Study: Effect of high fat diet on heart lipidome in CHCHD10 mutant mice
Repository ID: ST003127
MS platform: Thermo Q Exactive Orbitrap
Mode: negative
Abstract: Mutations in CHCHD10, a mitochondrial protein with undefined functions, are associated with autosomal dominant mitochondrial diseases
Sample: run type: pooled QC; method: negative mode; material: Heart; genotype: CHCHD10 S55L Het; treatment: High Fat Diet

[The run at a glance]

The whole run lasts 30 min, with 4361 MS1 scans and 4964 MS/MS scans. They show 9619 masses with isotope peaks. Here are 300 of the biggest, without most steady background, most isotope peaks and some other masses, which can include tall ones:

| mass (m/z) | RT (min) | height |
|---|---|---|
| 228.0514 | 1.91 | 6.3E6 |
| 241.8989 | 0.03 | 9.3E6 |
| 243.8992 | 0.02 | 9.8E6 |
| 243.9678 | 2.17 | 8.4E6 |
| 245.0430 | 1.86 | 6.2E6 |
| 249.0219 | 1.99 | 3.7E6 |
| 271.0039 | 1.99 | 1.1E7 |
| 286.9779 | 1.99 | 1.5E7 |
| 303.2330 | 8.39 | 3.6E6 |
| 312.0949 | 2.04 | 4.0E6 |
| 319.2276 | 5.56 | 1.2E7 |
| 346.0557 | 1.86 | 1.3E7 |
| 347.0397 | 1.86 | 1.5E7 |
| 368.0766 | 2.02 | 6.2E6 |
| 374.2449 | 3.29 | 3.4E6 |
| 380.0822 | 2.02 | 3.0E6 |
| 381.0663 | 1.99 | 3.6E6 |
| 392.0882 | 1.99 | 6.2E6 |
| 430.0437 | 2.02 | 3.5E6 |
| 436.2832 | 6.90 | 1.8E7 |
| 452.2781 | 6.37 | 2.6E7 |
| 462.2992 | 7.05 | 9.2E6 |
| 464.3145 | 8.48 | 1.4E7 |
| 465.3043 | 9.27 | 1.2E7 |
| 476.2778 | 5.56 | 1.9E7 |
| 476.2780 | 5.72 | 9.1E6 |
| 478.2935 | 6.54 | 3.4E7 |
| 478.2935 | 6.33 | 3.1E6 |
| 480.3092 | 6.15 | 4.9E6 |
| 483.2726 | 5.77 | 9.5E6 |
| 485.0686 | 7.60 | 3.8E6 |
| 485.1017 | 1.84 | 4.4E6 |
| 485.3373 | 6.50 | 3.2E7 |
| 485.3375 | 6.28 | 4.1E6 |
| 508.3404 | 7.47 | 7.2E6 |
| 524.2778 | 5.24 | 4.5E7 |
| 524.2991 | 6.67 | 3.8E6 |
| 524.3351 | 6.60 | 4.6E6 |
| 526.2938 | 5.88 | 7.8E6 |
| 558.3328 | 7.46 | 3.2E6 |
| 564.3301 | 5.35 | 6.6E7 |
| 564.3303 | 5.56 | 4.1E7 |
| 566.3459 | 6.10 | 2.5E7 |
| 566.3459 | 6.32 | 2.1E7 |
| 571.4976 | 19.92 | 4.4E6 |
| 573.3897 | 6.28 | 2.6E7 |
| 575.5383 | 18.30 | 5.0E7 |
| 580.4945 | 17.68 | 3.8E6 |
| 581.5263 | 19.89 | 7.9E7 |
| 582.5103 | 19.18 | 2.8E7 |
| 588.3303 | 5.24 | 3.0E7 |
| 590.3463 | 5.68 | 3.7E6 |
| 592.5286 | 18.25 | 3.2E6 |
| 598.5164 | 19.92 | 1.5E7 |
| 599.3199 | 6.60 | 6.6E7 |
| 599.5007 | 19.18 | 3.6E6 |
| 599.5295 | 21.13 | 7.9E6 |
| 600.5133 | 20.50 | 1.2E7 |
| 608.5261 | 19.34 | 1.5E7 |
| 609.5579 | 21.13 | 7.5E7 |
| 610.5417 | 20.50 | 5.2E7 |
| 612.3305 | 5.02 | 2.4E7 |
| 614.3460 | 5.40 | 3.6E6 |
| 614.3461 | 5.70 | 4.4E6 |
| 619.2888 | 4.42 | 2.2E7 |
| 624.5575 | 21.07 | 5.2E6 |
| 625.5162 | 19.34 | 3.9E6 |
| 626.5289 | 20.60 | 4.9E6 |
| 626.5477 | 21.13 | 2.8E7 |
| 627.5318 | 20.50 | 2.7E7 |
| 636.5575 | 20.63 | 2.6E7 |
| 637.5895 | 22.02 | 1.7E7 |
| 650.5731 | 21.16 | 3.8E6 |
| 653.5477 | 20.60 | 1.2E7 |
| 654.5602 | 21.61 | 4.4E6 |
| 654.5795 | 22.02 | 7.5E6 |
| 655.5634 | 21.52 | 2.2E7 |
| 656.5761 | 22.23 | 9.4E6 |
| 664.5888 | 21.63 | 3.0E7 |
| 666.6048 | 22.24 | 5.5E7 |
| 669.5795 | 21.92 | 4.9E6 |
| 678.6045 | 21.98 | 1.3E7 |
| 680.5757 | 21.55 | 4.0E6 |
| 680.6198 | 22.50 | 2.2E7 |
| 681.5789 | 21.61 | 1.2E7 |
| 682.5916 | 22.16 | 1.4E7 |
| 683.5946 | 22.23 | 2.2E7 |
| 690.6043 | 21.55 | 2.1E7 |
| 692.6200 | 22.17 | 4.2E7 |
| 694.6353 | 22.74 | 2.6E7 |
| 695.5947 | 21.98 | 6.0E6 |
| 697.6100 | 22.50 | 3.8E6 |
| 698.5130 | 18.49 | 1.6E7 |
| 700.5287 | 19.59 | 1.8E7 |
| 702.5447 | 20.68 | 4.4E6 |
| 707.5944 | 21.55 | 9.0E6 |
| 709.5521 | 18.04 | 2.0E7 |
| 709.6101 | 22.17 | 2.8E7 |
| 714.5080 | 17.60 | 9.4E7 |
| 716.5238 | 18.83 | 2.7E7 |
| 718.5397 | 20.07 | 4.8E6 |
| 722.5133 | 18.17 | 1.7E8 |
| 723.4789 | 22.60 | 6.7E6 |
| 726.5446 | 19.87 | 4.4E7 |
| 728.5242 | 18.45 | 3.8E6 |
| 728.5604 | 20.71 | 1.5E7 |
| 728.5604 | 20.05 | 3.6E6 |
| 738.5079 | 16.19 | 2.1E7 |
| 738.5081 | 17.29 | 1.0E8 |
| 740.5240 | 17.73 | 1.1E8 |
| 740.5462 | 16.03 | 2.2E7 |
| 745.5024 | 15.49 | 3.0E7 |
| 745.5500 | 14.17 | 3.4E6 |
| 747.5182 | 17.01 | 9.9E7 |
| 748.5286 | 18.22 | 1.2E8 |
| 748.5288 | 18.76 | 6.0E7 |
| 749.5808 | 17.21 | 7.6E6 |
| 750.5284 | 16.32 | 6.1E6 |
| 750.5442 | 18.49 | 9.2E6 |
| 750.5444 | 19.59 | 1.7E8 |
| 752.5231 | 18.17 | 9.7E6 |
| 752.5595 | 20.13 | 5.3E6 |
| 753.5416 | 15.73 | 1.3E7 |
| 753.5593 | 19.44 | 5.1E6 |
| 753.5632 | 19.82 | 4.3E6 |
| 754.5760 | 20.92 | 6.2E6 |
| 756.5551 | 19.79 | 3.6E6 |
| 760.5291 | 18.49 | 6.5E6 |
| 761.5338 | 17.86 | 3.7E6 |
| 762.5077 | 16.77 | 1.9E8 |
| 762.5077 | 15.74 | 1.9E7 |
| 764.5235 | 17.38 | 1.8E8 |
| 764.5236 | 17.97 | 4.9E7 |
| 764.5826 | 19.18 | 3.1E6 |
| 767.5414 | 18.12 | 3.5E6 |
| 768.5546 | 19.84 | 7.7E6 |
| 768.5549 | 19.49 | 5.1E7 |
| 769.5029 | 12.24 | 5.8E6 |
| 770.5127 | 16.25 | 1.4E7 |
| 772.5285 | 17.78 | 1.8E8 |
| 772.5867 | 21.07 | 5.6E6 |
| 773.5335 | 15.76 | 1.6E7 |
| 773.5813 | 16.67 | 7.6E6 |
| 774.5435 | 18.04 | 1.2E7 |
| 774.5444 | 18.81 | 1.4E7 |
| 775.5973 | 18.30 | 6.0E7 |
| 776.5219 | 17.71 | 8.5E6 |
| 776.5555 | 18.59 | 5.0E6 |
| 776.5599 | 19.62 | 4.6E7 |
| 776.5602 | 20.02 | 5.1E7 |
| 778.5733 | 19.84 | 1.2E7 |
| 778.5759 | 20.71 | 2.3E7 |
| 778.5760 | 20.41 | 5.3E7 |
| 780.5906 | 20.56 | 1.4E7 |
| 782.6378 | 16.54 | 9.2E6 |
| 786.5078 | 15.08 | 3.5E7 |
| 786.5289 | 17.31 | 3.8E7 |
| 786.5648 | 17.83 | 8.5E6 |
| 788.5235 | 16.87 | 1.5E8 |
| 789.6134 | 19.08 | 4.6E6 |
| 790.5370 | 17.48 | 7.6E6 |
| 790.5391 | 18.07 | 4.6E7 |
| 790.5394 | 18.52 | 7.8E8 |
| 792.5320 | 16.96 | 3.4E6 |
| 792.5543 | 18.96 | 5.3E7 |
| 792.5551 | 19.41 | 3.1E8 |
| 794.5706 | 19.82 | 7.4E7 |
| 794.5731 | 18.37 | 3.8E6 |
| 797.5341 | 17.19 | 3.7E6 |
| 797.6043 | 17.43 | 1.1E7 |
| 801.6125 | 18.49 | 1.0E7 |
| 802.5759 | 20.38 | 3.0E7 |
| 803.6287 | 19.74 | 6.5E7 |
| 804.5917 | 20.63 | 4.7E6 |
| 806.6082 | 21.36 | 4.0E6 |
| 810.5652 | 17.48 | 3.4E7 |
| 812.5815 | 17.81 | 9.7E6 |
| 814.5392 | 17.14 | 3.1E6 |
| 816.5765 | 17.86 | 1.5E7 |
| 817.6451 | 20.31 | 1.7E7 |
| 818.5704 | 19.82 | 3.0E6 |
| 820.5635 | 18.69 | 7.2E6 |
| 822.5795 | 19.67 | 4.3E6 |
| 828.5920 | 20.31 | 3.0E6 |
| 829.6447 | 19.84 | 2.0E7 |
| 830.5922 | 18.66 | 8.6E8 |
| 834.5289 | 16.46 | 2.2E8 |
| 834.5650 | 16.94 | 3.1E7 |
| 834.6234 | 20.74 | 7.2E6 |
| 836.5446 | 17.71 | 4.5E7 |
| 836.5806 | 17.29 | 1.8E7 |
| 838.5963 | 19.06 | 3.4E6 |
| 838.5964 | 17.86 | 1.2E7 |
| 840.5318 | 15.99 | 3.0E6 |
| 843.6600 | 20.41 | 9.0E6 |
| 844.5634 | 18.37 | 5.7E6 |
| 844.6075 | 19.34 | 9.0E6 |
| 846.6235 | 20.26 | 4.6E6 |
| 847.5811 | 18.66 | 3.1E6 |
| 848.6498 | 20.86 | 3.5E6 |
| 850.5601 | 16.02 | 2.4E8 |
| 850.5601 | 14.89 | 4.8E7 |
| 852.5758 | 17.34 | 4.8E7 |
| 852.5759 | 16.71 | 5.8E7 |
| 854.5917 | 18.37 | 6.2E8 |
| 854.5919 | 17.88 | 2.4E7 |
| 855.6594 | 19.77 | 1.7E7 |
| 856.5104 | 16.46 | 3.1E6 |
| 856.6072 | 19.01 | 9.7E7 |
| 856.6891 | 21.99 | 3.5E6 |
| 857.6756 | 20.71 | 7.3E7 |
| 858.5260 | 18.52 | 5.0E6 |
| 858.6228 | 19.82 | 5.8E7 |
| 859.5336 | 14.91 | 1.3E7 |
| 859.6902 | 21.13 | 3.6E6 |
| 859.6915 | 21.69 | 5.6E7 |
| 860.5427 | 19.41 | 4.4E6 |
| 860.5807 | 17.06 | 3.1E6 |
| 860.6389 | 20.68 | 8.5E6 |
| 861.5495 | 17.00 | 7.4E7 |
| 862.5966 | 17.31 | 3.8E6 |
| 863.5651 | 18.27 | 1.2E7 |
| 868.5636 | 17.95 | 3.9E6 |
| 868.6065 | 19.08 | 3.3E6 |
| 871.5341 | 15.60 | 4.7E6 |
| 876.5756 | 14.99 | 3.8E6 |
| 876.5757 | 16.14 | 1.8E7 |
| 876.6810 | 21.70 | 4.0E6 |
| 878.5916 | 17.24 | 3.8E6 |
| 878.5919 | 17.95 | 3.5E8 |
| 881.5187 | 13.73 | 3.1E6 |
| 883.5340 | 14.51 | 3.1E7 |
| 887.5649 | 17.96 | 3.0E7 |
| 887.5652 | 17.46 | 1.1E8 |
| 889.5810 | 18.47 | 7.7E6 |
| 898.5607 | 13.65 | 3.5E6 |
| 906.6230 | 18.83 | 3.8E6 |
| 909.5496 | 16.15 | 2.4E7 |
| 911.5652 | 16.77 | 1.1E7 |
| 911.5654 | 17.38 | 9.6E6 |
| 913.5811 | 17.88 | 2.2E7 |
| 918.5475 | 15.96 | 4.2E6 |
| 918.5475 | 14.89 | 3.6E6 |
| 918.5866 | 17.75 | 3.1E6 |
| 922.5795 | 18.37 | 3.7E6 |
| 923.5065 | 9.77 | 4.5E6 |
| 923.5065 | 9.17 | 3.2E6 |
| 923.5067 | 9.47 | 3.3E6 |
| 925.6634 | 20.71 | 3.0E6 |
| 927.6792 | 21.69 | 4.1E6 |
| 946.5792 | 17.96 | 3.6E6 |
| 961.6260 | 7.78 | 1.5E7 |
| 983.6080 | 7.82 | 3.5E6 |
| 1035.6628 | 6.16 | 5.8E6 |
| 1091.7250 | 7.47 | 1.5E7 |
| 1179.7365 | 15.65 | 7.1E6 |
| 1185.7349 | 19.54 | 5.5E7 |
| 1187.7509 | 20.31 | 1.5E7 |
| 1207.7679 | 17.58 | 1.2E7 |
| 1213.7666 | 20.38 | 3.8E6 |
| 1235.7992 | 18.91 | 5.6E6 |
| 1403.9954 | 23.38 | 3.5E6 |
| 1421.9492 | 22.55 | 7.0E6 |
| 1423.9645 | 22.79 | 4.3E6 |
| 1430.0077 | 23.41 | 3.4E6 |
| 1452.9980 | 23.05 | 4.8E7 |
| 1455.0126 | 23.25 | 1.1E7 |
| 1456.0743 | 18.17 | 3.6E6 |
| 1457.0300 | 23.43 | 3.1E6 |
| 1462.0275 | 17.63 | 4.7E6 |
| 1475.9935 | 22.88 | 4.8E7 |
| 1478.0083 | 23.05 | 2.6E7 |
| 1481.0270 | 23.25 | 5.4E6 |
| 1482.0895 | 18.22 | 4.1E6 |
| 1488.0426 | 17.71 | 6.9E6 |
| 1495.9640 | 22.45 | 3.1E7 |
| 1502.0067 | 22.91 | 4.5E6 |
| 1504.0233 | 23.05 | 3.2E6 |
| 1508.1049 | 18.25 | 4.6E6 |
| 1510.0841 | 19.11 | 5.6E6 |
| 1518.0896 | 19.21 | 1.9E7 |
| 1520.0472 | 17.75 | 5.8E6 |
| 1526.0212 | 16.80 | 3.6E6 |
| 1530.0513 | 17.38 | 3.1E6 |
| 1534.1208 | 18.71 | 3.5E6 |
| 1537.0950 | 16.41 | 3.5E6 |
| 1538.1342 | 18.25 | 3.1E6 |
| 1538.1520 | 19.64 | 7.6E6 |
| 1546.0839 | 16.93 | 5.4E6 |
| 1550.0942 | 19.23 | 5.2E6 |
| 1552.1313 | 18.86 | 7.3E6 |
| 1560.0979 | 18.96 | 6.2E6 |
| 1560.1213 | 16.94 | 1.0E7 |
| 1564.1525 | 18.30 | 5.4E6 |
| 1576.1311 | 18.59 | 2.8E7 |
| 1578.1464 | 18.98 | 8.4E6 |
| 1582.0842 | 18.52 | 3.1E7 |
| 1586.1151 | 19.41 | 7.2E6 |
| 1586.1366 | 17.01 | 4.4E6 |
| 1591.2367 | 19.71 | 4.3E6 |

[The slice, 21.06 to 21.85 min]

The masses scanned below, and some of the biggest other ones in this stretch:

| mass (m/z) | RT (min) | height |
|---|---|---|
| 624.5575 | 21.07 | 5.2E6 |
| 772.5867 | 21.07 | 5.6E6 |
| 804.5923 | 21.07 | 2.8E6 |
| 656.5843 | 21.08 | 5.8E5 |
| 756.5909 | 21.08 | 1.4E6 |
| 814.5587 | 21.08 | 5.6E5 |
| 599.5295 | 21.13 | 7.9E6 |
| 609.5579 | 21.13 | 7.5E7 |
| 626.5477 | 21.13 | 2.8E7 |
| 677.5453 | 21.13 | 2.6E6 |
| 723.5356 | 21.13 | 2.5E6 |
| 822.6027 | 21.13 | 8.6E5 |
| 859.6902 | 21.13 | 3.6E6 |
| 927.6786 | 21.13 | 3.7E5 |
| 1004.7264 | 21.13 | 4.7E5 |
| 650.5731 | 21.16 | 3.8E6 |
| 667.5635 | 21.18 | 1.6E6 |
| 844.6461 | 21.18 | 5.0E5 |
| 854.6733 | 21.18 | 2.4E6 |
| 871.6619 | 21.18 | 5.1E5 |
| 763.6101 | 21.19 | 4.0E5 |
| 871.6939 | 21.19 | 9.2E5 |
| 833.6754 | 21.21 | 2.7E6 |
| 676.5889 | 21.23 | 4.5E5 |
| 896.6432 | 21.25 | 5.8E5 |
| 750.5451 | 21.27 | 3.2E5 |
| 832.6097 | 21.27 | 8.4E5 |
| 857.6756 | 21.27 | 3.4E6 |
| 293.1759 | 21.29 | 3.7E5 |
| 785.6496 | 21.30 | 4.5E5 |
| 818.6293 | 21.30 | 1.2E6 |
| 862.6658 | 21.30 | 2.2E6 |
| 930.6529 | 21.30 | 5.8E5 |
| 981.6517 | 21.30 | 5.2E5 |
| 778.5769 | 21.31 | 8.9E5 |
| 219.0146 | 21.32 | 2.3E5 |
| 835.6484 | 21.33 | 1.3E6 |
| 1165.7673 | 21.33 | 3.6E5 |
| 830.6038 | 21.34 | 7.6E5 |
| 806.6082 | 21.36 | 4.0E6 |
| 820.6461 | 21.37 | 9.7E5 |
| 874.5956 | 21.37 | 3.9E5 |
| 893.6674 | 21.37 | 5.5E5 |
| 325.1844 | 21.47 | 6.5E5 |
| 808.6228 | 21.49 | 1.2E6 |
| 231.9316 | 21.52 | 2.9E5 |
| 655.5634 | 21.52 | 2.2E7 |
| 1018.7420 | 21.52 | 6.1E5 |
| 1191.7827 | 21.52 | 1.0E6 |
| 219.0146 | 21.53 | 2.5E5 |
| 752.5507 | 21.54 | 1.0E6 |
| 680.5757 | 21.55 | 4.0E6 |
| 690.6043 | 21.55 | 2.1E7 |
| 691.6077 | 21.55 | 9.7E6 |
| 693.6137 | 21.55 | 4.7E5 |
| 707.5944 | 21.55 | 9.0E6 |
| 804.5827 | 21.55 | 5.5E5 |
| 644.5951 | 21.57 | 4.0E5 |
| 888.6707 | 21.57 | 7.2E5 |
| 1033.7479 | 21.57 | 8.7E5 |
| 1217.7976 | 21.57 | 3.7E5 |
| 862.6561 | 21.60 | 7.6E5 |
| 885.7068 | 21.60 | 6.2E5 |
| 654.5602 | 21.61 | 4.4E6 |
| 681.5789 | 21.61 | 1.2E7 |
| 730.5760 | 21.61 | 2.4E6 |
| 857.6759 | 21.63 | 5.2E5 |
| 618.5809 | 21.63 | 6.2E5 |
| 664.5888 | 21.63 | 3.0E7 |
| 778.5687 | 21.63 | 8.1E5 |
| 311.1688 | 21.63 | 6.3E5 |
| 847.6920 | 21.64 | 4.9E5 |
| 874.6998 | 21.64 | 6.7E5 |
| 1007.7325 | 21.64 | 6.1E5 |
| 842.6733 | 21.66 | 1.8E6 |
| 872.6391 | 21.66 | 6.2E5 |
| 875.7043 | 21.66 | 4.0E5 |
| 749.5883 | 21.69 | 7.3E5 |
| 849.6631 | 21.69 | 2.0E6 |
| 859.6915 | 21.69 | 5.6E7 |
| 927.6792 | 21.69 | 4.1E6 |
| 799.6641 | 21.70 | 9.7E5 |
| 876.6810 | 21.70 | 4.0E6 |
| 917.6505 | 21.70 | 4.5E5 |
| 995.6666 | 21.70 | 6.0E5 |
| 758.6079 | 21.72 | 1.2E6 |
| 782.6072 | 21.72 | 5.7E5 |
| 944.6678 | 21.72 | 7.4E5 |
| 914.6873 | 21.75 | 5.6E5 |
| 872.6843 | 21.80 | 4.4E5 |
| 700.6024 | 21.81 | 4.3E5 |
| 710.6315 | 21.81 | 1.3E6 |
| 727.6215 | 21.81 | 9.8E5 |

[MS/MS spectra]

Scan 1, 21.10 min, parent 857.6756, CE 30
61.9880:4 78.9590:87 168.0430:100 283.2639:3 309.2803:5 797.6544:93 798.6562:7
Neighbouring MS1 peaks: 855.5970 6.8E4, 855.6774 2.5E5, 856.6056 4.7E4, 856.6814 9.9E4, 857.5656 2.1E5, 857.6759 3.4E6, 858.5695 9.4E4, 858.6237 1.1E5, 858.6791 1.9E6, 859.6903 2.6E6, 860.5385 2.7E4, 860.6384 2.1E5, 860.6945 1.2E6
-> Lipid: SM 42:2;O2 (C47H93N2O6P, [M+HCOO]-).
Annotated peaks:
  m/z 78.9590 O3P-
  m/z 168.0430 C4H11NO4P-
  m/z 309.2803 C20H37O2-
  m/z 797.6544 C46H90N2O6P- (loss of C2H4O2)

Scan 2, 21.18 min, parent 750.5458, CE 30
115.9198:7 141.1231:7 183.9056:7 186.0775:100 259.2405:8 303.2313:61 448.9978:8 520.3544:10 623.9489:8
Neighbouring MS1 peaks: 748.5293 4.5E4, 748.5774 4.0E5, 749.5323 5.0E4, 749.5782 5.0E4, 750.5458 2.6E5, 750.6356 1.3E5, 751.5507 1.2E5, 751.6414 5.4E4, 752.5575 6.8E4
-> Ion C43H77NO7P-, likely [M-H]- of C43H78NO7P; structure open. Likely class: Glycerophospholipids. A better scan would help confirm this.
Annotated peaks:
  m/z 186.0775 C8H12NO4-
  m/z 520.3544 C30H51NO4P-

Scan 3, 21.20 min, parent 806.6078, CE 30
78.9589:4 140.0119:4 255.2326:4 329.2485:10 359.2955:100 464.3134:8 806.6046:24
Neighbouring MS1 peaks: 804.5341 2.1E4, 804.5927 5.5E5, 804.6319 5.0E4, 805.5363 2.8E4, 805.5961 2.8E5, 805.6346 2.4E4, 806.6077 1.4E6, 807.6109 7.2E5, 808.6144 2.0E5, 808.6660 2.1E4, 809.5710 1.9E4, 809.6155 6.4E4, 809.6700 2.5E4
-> Ion C47H85NO7P-, likely [M-H]- of C47H86NO7P; structure open. Likely class: Glycerophospholipids.
Annotated peaks:
  m/z 255.2326 C16H31O2-
  m/z 329.2485 C22H33O2-
  m/z 359.2955 C24H39O2-
  m/z 464.3134 C23H47NO6P-
  m/z 806.6046 C47H85NO7P- precursor

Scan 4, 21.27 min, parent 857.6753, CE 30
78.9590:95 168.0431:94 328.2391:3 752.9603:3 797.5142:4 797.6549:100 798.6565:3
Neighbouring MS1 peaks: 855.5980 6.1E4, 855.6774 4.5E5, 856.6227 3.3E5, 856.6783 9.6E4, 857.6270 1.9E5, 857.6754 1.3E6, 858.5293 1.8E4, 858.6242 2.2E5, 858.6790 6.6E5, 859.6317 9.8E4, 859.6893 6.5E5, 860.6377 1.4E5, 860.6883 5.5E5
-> SM 42:2;O2, C47H93N2O6P, [M+HCOO]-; sphingomyelin by its class-specific fragments. Sum composition; the individual chains are not resolved.
Annotated peaks:
  m/z 78.9590 O3P-
  m/z 168.0431 C4H11NO4P-
  m/z 797.6549 C46H90N2O6P- (loss of C2H4O2)

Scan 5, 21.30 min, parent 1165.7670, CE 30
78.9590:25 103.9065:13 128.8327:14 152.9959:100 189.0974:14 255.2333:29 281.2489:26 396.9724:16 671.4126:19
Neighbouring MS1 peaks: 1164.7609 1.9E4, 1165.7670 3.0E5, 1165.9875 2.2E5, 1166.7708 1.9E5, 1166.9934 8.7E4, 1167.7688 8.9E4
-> Ion C61H115O16P2-, likely [M-H]- of C61H116O16P2; structure open. Likely class: Glycerophospholipids. A better scan would help confirm this.
Annotated peaks:
  m/z 78.9590 O3P-
  m/z 152.9959 C3H6O5P-
  m/z 255.2333 C16H31O2-
  m/z 281.2489 C18H33O2-
  m/z 396.9724 C11H11O12P2-
  m/z 671.4126 C32H64O12P-
Possible structures for C61H116O16P2 [M-H]- (probability):
  CCCCCCCCC=CCCCCCCCC(=O)OCC(O)COP(=O)(O)OCC(O)COP(=O)(O)OCC(COC(=O)CCCCCCCCCCCCCCC)OC(=O)CCCCCCCC=CCCCCCCCC: 7%
  CCCCCCCCC=CCCCCCCCC(=O)OCC(O)COP(=O)(O)OCC(O)COP(=O)(O)OCC(COC(=O)CCCCCCCC=CCCCCCCCC)OC(=O)CCCCCCCCCCCCCCC: 4%
  not listed: 89%

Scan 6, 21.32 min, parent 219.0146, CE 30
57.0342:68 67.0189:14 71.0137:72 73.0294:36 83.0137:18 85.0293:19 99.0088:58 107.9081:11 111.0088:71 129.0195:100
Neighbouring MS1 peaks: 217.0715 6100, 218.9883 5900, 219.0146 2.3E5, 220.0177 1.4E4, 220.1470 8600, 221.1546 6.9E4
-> Composition C7H7O8-; not identified further.
Annotated peaks:
  m/z 57.0342 C3H5O-
  m/z 67.0189 C4H3O-
  m/z 71.0137 C3H3O2-
  m/z 73.0294 C3H5O2-
  m/z 83.0137 C4H3O2-
  m/z 85.0293 C4H5O2-
  m/z 99.0088 C4H3O3-
  m/z 111.0088 C5H3O3-
  m/z 129.0195 C5H5O4- (loss of C2H2O4)

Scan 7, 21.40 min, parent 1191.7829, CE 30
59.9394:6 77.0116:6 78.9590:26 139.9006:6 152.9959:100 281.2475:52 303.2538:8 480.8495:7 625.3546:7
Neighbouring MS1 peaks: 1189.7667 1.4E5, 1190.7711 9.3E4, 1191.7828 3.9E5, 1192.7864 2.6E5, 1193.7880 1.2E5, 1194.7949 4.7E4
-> Tentative composition C63H117O16P2-. Likely class: Glycerophospholipids.
Annotated peaks:
  m/z 78.9590 O3P-
  m/z 152.9959 C3H6O5P-
  m/z 303.2538 C17H35O4-
Possible structures for C63H118O16P2 [M-H]- (probability):
  CCCCCCCCC=CCCCCCCCC(=O)OCC(O)COP(=O)(O)OCC(O)COP(=O)(O)OCC(COC(=O)CCCCCCCC=CCCCCCCCC)OC(=O)CCCCCCCC=CCCCCCCCC: 15%
  not listed: 85%

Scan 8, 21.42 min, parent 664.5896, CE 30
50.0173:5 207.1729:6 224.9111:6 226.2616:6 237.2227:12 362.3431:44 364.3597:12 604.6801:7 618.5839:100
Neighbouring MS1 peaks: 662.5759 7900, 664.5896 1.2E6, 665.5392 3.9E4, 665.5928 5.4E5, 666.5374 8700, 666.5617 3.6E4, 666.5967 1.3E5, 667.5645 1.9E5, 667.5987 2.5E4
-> Composition C41H78NO5-; not identified further. Likely class: Sphingolipids.
Annotated peaks:
  m/z 237.2227 C16H29O-
  m/z 362.3431 C24H44NO-
  m/z 618.5839 C40H76NO3- (loss of CH2O2)

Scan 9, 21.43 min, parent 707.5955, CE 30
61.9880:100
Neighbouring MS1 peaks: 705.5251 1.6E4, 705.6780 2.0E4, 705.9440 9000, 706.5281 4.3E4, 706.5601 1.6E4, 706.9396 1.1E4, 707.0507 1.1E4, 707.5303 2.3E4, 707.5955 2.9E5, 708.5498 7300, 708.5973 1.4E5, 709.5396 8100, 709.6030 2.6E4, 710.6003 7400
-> Ranked ion formulas (unconfirmed): C42H79N2O6-, score 0.21. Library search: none.

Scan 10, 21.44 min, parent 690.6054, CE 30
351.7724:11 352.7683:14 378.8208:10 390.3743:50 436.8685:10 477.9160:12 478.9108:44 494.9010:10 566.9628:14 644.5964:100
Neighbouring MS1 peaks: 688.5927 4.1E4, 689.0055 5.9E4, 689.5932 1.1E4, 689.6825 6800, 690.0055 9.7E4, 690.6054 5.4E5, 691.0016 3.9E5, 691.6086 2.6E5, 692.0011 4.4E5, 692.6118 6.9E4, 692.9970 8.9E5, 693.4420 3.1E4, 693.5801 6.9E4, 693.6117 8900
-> Composition C43H80NO5-; not identified further.

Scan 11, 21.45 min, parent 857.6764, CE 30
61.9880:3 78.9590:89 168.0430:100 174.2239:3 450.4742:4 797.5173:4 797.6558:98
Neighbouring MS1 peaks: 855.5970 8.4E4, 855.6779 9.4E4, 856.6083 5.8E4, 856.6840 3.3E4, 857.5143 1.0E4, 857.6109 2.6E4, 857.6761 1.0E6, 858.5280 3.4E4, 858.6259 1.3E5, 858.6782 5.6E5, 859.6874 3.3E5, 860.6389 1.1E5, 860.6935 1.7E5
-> SM 42:2;O2, C47H93N2O6P, [M+HCOO]-; sphingomyelin by its class-specific fragments.
Annotated peaks:
  m/z 78.9590 O3P-
  m/z 168.0430 C4H11NO4P-
  m/z 797.6558 C46H90N2O6P- (loss of C2H4O2)

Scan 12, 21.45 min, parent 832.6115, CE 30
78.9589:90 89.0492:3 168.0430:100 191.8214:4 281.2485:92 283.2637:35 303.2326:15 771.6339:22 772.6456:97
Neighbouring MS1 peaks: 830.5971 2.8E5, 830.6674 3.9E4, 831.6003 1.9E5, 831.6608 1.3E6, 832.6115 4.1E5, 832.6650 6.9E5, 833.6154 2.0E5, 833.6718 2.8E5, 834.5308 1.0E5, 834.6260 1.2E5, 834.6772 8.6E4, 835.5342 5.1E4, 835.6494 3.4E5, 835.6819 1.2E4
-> Tentatively the lipid PC 36:1 (C44H86NO8P, [M+HCOO]-). The spectrum may be mixed.
Annotated peaks:
  m/z 78.9589 O3P-
  m/z 168.0430 C4H11NO4P-
  m/z 281.2485 C18H33O2-
  m/z 283.2637 C18H35O2-
  m/z 303.2326 C20H31O2-

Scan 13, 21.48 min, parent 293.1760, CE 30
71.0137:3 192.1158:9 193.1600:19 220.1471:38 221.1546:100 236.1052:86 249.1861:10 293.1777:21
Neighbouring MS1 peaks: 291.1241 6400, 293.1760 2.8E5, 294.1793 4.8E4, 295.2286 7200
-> [M-H]- of C17H26O4; probably CC(C)(C)C1=CC(O)(CCC(=O)O)C=C(C(C)(C)C)C1=O or a near isomer. Likely class: Prenol lipids.
Annotated peaks:
  m/z 193.1600 C13H21O-
  m/z 220.1471 C14H20O2-•
  m/z 221.1546 C14H21O2- (loss of C3H4O2)
  m/z 236.1052 C13H16O4-•
  m/z 249.1861 C16H25O2- (loss of CO2)
  m/z 293.1777 C17H25O4- precursor
Possible structures for C17H26O4 [M-H]- (probability):
  CC(C)(C)C1=CC(O)(CCC(=O)O)C=C(C(C)(C)C)C1=O: 46%
  not listed: 54%

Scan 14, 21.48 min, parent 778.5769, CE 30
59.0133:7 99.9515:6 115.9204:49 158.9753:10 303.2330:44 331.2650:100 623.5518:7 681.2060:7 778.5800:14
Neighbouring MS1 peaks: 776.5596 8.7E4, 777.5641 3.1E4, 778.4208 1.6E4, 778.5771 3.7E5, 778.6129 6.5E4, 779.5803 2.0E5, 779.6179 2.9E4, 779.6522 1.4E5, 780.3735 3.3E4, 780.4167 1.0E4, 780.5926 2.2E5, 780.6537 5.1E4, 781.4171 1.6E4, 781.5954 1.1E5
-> Ion C45H81NO7P-, likely [M-H]- of C45H82NO7P; structure open. Likely class: Glycerophospholipids. A better scan would help confirm this.
Annotated peaks:
  m/z 59.0133 C2H3O2-
  m/z 303.2330 C20H31O2-
  m/z 331.2650 C22H35O2-
  m/z 623.5518 C39H76O3P-
  m/z 778.5800 C45H81NO7P- precursor

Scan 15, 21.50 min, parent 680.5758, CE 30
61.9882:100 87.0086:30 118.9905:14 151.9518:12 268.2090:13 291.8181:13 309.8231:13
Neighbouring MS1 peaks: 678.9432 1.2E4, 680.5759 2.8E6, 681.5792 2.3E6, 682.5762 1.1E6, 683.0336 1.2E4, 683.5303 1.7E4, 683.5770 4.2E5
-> Comes out with scan 10, and the two masses fit one molecule, C42H79NO3, as [M+HCOO]- there and [M+Cl]- here. Going by this scan only: Ranked ion formulas (unconfirmed): C41H79NO4P-, score 0.12. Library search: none.

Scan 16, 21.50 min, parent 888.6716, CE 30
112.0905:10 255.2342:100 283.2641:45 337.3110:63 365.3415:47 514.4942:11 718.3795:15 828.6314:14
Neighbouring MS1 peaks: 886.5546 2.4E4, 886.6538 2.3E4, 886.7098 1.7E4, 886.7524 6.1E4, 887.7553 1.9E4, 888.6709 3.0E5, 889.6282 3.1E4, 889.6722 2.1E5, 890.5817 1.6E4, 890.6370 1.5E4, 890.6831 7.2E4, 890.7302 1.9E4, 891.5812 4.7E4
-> Composition C49H95NO10P-; not identified further. Likely class: Glycerophospholipids.
Annotated peaks:
  m/z 283.2641 C18H35O2-
  m/z 337.3110 C22H41O2-
  m/z 365.3415 C24H45O2-

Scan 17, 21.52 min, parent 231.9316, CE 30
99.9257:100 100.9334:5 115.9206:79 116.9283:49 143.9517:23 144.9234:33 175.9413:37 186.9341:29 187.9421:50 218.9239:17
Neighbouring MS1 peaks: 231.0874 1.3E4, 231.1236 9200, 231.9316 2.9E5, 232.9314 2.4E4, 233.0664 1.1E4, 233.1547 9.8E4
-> Reads as inorganic or metal-containing ion.

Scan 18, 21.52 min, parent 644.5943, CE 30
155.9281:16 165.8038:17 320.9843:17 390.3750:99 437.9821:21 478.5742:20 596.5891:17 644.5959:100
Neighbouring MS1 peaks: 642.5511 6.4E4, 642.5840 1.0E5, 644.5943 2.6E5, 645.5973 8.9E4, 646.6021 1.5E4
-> Reads as inorganic or metal-containing ion.

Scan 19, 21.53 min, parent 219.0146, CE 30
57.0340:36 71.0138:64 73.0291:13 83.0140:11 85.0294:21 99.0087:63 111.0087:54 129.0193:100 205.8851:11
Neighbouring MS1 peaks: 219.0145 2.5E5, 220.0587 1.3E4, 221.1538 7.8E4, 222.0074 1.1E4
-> Composition C7H7O8-; not identified further.
Annotated peaks:
  m/z 57.0340 C3H5O-
  m/z 71.0138 C3H3O2-
  m/z 73.0291 C3H5O2-
  m/z 83.0140 C4H3O2-
  m/z 85.0294 C4H5O2-
  m/z 99.0087 C4H3O3-
  m/z 111.0087 C5H3O3-
  m/z 129.0193 C5H5O4- (loss of C2H2O4)

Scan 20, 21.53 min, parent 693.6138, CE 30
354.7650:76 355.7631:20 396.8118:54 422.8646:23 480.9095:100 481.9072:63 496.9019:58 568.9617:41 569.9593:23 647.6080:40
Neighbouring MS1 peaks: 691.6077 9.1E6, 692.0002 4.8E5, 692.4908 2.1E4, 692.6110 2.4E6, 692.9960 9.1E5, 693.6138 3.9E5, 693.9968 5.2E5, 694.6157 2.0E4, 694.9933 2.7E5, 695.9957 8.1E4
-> Reads as inorganic or metal-containing ion. The spectrum may be mixed.

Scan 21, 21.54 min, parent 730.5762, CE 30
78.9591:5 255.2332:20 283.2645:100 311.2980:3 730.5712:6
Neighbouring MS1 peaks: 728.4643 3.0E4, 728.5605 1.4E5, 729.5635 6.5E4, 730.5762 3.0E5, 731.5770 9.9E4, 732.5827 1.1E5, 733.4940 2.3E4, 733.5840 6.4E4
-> Ion C41H81NO7P-, likely [M-H]- of C41H82NO7P; structure open. Likely class: Glycerophospholipids.
Annotated peaks:
  m/z 78.9591 O3P-
  m/z 255.2332 C16H31O2-
  m/z 283.2645 C18H35O2-
  m/z 730.5712 C41H81NO7P- precursor

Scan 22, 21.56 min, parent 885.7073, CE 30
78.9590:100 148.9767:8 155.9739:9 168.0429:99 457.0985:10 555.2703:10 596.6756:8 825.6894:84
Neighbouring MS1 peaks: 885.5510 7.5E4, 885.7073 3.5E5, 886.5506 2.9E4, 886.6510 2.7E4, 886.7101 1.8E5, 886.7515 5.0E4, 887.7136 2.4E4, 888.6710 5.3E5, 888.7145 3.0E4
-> [M+HCOO]- of SM 44:2;O2, C49H97N2O6P (rule-based lipid annotation). Sum composition; the individual chains are not resolved.
Annotated peaks:
  m/z 78.9590 O3P-
  m/z 148.9767 C2H2N2O4P-
  m/z 168.0429 C4H11NO4P-

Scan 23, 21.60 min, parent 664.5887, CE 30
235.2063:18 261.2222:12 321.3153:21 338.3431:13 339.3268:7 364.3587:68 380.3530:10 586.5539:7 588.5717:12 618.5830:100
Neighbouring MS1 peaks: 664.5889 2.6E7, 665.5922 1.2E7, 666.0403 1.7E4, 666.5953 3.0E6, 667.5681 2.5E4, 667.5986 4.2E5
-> Composition C41H78NO5-; not identified further. Likely class: Fatty Acyls.
Annotated peaks:
  m/z 235.2063 C16H27O-
  m/z 261.2222 C18H29O-
  m/z 321.3153 C22H41O-
  m/z 338.3431 C22H44NO-
  m/z 339.3268 C22H43O2-
  m/z 364.3587 C24H46NO-
  m/z 380.3530 C24H46NO2-
  m/z 588.5717 C39H74NO2- (loss of C2H4O3)
  m/z 618.5830 C40H76NO3- (loss of CH2O2)

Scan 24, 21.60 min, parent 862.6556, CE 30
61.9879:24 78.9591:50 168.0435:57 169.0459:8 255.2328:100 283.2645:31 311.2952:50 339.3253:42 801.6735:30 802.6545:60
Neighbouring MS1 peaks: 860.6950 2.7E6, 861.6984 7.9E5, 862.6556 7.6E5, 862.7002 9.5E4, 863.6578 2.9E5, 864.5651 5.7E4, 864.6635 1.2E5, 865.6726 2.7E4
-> Tentative composition C47H93NO10P-. Likely class: Glycerophospholipids.
Annotated peaks:
  m/z 78.9591 O3P-
  m/z 168.0435 C4H11NO4P-
  m/z 255.2328 C16H31O2-
  m/z 283.2645 C18H35O2-
  m/z 311.2952 C20H39O2-

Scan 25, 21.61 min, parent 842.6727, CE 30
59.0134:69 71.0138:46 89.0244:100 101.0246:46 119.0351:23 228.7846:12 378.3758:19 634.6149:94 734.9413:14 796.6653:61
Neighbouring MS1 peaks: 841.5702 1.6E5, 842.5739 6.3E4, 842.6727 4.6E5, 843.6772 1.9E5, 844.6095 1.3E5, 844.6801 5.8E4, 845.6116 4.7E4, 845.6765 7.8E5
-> Composition C48H92NO10-; not identified further.
Annotated peaks:
  m/z 59.0134 C2H3O2-
  m/z 71.0138 C3H3O2-
  m/z 89.0244 C3H5O3-
  m/z 101.0246 C4H5O3-
  m/z 119.0351 C4H7O4-
  m/z 634.6149 C41H80NO3-
  m/z 796.6653 C47H90NO8- (loss of CH2O2)

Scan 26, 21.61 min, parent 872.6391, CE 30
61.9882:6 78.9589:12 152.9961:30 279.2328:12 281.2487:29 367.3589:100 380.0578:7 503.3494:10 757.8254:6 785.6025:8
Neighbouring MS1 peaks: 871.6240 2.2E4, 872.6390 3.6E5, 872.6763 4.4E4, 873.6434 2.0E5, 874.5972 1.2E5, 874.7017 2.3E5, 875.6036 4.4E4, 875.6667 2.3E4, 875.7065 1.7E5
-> phosphatidylserine; PS 18:1_24:0; C48H92NO10P; [M-H]-. Chain lengths come from the fragments; sn-positions and double-bond positions are open.
Annotated peaks:
  m/z 78.9589 O3P-
  m/z 152.9961 C3H6O5P-
  m/z 279.2328 C18H31O2-
  m/z 281.2487 C18H33O2-
  m/z 367.3589 C24H47O2-
  m/z 503.3494 C27H52O6P-

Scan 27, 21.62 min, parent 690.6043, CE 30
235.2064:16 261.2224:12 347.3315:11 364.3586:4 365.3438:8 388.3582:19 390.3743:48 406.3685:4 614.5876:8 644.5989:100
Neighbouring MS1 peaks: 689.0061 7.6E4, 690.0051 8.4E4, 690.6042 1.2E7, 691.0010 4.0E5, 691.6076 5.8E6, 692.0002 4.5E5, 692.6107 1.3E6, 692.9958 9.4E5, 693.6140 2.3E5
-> Composition C43H80NO5-; not identified further.
Annotated peaks:
  m/z 235.2064 C16H27O-
  m/z 261.2224 C18H29O-
  m/z 347.3315 C24H43O-
  m/z 364.3586 C24H46NO-
  m/z 388.3582 C26H46NO-
  m/z 390.3743 C26H48NO-
  m/z 406.3685 C26H48NO2-
  m/z 614.5876 C41H76NO2- (loss of C2H4O3)
  m/z 644.5989 C42H78NO3- (loss of CH2O2)

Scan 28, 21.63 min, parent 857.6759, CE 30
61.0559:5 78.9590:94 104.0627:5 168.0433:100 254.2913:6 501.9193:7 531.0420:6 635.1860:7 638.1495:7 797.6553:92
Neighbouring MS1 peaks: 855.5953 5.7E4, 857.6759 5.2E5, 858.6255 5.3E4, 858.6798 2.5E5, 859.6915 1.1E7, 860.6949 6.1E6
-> Fragments are those of a sphingomyelin. Mass fits SM 42:2;O2, C47H93N2O6P, as [M+HCOO]-. Sum composition; the individual chains are not resolved.
Annotated peaks:
  m/z 78.9590 O3P-
  m/z 168.0433 C4H11NO4P-
  m/z 797.6553 C46H90N2O6P- (loss of C2H4O2)

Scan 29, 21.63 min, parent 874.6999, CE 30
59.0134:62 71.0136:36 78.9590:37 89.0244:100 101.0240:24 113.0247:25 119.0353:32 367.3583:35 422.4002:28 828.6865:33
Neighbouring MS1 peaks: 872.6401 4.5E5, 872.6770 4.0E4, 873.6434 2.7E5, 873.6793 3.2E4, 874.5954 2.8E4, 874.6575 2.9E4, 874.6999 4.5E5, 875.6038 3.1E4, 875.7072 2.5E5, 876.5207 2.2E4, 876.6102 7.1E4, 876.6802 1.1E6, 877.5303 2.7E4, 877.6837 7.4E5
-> Composition C49H96NO11-; not identified further.
Annotated peaks:
  m/z 59.0134 C2H3O2-
  m/z 71.0136 C3H3O2-
  m/z 89.0244 C3H5O3-
  m/z 101.0240 C4H5O3-
  m/z 113.0247 C5H5O3-
  m/z 119.0353 C4H7O4-
  m/z 367.3583 C24H47O2-
  m/z 422.4002 C27H52NO2-

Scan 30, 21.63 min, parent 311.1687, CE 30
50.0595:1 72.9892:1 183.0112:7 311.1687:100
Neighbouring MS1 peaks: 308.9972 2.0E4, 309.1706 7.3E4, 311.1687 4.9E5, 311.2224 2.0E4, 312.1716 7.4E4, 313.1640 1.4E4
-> Ion C17H27O3S-, likely [M-H]- of C17H28O3S; structure open. A better scan would help confirm this.
Annotated peaks:
  m/z 183.0112 C8H7O3S-
  m/z 311.1687 C17H27O3S- precursor
Possible structures for C17H28O3S [M-H]- (probability):
  C11-LAS, CCCCCCC(CCCC)c1ccc(S(=O)(=O)O)cc1: 18%
  4-undecan-3-ylbenzenesulfonic acid, CCCCCCCCC(CC)c1ccc(S(=O)(=O)O)cc1: 9%
  4-undecylbenzenesulfonic acid, CCCCCCCCCCCc1ccc(S(=O)(=O)O)cc1: 4%
  not listed: 69%

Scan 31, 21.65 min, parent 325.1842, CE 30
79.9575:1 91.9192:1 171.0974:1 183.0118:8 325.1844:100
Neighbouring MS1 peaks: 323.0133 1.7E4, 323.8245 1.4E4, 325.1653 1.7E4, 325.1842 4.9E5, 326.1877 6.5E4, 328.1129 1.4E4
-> Tentative composition C18H29O3S-. Likely class: Benzene and substituted derivatives.
Annotated peaks:
  m/z 183.0118 C8H7O3S-
  m/z 325.1844 C18H29O3S- precursor

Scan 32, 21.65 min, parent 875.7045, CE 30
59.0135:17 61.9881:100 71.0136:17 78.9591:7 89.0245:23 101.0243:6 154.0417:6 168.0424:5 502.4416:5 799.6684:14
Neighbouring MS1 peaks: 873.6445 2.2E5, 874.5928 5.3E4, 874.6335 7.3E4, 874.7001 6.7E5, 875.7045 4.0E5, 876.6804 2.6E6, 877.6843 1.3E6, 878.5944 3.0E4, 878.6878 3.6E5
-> Composition C49H96NO11-; not identified further. The selected precursor is its M+1 isotope peak.

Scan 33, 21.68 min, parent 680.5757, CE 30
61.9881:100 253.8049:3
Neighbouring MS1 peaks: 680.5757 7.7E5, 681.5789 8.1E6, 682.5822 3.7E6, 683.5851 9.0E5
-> This mass peaks at the same time as that of scan 10, and together they fit one molecule, C42H79NO3, as [M+HCOO]- there and [M+Cl]- here. From this scan alone: No confident formula. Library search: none.

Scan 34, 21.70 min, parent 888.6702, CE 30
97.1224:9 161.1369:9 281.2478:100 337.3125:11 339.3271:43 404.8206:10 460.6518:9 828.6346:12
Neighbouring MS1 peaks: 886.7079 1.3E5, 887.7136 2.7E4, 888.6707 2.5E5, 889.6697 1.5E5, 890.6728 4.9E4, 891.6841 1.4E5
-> Tentative composition C49H95NO10P-. Likely class: Glycerophospholipids.
Annotated peaks:
  m/z 281.2478 C18H33O2-
  m/z 339.3271 C22H43O2-

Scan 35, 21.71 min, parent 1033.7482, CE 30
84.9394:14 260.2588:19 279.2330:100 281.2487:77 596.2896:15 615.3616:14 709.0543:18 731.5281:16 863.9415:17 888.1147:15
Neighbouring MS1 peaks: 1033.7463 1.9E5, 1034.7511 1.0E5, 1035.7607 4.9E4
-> Ion C60H106O11P-, likely [M-H]- of C60H107O11P; structure open.
Annotated peaks:
  m/z 279.2330 C18H31O2-
  m/z 281.2487 C18H33O2-
Possible structures for C60H107O11P [M-H]- (probability):
  CCCCCC=CCC=CCCCCCCCC(=O)OC(CO)COP(=O)(O)OCC(COC(=O)CCCCCCCC=CCCCCCCCC)OC(=O)CCCCCCCC=CCC=CCCCCC: 13%
  CCCCCC=CCC=CCCCCCCCC(=O)OCC(COP(=O)(O)OCC(CO)OC(=O)CCCCCCCC=CCCCCCCCC)OC(=O)CCCCCCCC=CCC=CCCCCC: 10%
  CCC=CCC=CCC=CCCCCCC(=O)OCC(COP(=O)(O)OCC(CO)OC(=O)CCCCCCCC=CCC=CCCCCC)OC(=O)CCCCCCCCCCCCCCCCCCC: 9%
  CCCCC=CCCCCCCCC(=O)OC(CO)COP(=O)(O)OCC(COC(=O)CCCCCCCC=CCC=CCCCCC)OC(=O)CCCCCCCCCCCC=CCC=CCCCCC: 5%
  CCCC=CCC=CCCCCCCCC(=O)OC(CO)COP(=O)(O)OCC(COC(=O)CCCCCCCC=CCC=CCCCCC)OC(=O)CCCCCCCCCC=CCCCCCCCC: 3%
  not listed: 60%

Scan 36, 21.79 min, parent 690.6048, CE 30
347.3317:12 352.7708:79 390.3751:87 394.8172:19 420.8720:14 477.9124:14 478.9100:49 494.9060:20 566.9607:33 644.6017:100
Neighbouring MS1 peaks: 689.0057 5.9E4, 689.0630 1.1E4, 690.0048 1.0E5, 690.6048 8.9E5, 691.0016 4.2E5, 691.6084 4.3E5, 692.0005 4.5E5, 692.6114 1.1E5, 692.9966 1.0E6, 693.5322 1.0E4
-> Composition C43H80NO5-; not identified further. Some main peaks are unassigned, so the spectrum may be mixed.

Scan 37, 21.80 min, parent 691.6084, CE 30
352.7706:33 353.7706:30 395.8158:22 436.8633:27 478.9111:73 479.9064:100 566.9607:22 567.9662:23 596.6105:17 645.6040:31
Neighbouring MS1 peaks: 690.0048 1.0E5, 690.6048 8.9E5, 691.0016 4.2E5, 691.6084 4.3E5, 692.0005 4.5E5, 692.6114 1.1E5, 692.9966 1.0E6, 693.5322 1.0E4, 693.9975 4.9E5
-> Composition C43H80NO5-; not identified further. The selected precursor is its M+1 isotope peak. The spectrum may be mixed.

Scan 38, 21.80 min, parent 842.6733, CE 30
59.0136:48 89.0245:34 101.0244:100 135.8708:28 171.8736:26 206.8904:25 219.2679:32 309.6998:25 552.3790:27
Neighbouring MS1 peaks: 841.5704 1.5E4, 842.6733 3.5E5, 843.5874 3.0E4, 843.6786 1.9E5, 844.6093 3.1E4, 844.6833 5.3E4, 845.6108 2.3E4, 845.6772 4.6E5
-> Tentative composition C48H92NO10-. Likely class: Sphingolipids.
Annotated peaks:
  m/z 59.0136 C2H3O2-
  m/z 89.0245 C3H5O3-
  m/z 101.0244 C4H5O3-

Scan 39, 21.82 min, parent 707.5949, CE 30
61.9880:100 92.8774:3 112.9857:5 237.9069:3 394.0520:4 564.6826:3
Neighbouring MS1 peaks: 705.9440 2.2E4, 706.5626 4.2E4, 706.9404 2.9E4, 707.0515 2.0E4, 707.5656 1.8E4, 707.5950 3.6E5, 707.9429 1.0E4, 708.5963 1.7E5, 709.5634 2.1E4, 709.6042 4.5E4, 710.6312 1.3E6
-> This mass peaks at the same time as that of scan 10, and the two masses fit one molecule, C42H79NO3, as [M+HCOO]- there and [M+NO3]- here. From this scan alone: Ranked ion formulas (unconfirmed): C42H79N2O6-, score 0.39. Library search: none.

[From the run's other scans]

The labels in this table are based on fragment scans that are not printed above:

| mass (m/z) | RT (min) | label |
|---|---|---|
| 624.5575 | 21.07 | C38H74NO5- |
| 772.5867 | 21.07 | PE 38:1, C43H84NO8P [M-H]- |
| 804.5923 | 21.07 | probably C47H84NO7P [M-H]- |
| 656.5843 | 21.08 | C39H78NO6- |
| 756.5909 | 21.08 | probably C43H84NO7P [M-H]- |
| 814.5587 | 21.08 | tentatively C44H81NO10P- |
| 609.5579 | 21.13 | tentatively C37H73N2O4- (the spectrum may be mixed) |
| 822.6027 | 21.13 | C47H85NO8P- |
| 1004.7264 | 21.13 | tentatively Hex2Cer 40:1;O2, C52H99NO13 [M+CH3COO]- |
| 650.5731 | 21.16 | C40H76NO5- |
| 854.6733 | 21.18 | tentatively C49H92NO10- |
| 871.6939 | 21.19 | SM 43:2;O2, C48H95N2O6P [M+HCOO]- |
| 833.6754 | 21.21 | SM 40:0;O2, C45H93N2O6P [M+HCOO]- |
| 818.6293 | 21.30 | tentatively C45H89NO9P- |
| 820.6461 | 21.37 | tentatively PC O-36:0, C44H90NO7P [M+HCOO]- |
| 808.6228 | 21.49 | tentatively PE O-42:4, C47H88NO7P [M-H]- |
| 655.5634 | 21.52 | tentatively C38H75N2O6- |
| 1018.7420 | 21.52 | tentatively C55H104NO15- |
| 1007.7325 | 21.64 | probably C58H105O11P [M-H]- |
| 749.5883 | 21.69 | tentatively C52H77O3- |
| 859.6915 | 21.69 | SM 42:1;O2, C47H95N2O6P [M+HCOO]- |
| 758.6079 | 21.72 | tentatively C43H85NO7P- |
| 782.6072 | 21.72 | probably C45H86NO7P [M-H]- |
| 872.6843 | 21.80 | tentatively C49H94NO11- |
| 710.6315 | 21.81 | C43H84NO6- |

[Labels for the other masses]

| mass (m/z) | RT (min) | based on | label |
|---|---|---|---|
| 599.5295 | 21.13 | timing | probably [M+Cl]- of the molecule that gives 609.5579 (tentatively C36H72N2O2) |
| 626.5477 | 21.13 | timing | probably [M+NO3]- of the molecule that gives 609.5579 (tentatively C36H72N2O2) |
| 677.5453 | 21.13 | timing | probably [M+HCOO+HCOONa]- of the molecule that gives 609.5579 (tentatively C36H72N2O2) |
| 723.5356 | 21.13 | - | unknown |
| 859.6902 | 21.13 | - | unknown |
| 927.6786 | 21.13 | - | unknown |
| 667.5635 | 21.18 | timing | probably [M+NO3]- of the molecule that gives 650.5731 (C39H75NO3) |
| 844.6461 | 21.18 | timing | probably [M+Cl]- of the molecule that gives 854.6733 (tentatively C48H91NO8) |
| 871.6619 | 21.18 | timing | probably [M+NO3]- of the molecule that gives 854.6733 (tentatively C48H91NO8) |
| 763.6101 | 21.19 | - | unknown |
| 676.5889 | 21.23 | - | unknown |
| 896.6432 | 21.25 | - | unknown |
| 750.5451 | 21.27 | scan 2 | probably C43H78NO7P [M-H]- |
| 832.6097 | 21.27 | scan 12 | tentatively PC 36:1, C44H86NO8P [M+HCOO]- (the spectrum may be mixed) |
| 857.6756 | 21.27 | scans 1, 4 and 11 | SM 42:2;O2, C47H93N2O6P [M+HCOO]- |
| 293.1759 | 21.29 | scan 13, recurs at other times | likely CC(C)(C)C1=CC(O)(CCC(=O)O)C=C(C(C)(C)C)C1=O or an isomer, C17H26O4 [M-H]-, usually a lab contaminant (perhaps background, or a peak's tail) |
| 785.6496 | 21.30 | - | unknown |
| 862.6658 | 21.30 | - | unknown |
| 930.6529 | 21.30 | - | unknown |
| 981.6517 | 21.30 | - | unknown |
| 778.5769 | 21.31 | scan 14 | probably C45H82NO7P [M-H]- |
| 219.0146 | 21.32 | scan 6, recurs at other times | C7H7O8- (perhaps background, or a peak's tail) |
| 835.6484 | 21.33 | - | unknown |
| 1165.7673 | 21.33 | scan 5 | probably C61H116O16P2 [M-H]- |
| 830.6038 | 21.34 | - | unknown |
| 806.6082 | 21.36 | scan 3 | probably C47H86NO7P [M-H]- |
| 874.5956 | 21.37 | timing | probably [M-H+HCOONa]- of the molecule that gives 806.6082 (C47H86NO7P) |
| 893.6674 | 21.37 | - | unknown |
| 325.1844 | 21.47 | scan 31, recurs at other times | tentatively C18H29O3S- (perhaps background, or a peak's tail) |
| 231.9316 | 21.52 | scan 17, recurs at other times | probably an inorganic or metal-containing ion (perhaps background, or a peak's tail) |
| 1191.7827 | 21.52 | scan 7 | tentatively C63H117O16P2- |
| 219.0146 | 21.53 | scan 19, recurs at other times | C7H7O8- (perhaps background, or a peak's tail) |
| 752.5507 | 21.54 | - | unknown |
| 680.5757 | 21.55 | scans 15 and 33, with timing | probably [M+Cl]- of the molecule that gives 690.6043 (C42H79NO3) |
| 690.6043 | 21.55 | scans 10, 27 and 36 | probably C43H80NO5-, which with 680.5757 and 707.5944 fits [M+HCOO]- of C42H79NO3 |
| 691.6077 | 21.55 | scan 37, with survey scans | probably an isotope peak of 690.6043 |
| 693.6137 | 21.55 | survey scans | probably an isotope peak of 690.6043 |
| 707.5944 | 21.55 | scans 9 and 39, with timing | probably [M+NO3]- of the molecule that gives 690.6043 (C42H79NO3) |
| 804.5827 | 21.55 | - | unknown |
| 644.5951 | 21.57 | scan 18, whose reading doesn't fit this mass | unknown |
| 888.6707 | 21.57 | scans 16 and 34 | C49H95NO10P- |
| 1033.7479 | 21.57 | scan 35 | probably C60H107O11P [M-H]- |
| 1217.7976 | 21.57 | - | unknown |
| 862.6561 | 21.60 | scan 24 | tentatively C47H93NO10P- |
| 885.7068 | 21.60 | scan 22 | SM 44:2;O2, C49H97N2O6P [M+HCOO]- |
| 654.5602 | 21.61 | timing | probably [M+Cl]- of the molecule that gives 664.5888 (C40H77NO3) |
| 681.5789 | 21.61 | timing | probably [M+NO3]- of the molecule that gives 664.5888 (C40H77NO3) |
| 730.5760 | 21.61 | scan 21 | probably C41H82NO7P [M-H]- |
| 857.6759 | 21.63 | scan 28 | SM 42:2;O2, C47H93N2O6P [M+HCOO]- |
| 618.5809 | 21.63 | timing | probably [M-H]- of the molecule that gives 664.5888 (C40H77NO3) |
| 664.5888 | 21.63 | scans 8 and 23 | C41H78NO5-, which with 618.5809, 654.5602 and 681.5789 fits [M+HCOO]- of C40H77NO3 |
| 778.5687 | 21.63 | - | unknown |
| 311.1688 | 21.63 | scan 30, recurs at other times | probably C17H28O3S [M-H]- (perhaps background, or a peak's tail) |
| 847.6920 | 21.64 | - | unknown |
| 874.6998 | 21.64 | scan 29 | C49H96NO11- |
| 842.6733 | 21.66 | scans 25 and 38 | C48H92NO10- |
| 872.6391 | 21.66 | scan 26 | PS 18:1_24:0, C48H92NO10P [M-H]- |
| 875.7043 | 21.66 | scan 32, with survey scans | probably an isotope peak of 874.6998 |
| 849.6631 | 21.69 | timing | probably [M+Cl]- of the molecule that gives 859.6915 (SM 42:1;O2) |
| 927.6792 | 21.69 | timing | probably [M+HCOO+HCOONa]- of the molecule that gives 859.6915 (SM 42:1;O2) |
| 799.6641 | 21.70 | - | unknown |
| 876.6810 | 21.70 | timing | probably [M+NO3]- of the molecule that gives 859.6915 (SM 42:1;O2) |
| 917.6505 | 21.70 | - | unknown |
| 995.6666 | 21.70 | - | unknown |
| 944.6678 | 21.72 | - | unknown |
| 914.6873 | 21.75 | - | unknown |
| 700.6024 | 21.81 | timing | probably [M+Cl]- of the molecule that gives 710.6315 (C42H83NO4) |
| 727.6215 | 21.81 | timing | probably [M+NO3]- of the molecule that gives 710.6315 (C42H83NO4) |

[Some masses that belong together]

- At 21.13 min, 4 masses probably come from one molecule, C36H72N2O2: 609.5579 [M+HCOO]-, 599.5295 [M+Cl]-, 626.5477 [M+NO3]- and 677.5453 [M+HCOO+HCOONa]-.
- At 21.16 min, 2 masses probably come from one molecule, C39H75NO3: 650.5731 [M+HCOO]- and 667.5635 [M+NO3]-.
- At 21.18 min, 3 masses probably come from one molecule, C48H91NO8: 854.6733 [M+HCOO]-, 844.6461 [M+Cl]- and 871.6619 [M+NO3]-.
- At 21.36 min, 2 masses probably come from one molecule, C47H86NO7P: 806.6082 [M-H]- and 874.5956 [M-H+HCOONa]-.
- At 21.55 min, 3 masses probably come from one molecule, C42H79NO3: 690.6043 [M+HCOO]-, 680.5757 [M+Cl]- and 707.5944 [M+NO3]-.
- At 21.63 min, 4 masses probably come from one molecule, C40H77NO3: 664.5888 [M+HCOO]-, 618.5809 [M-H]-, 654.5602 [M+Cl]- and 681.5789 [M+NO3]-.
- At 21.69 min, 4 masses probably come from one molecule, SM 42:1;O2 (C47H95N2O6P): 859.6915 [M+HCOO]-, 849.6631 [M+Cl]-, 876.6810 [M+NO3]- and 927.6792 [M+HCOO+HCOONa]-.
- At 21.81 min, 3 masses probably come from one molecule, C42H83NO4: 710.6315 [M+HCOO]-, 700.6024 [M+Cl]- and 727.6215 [M+NO3]-.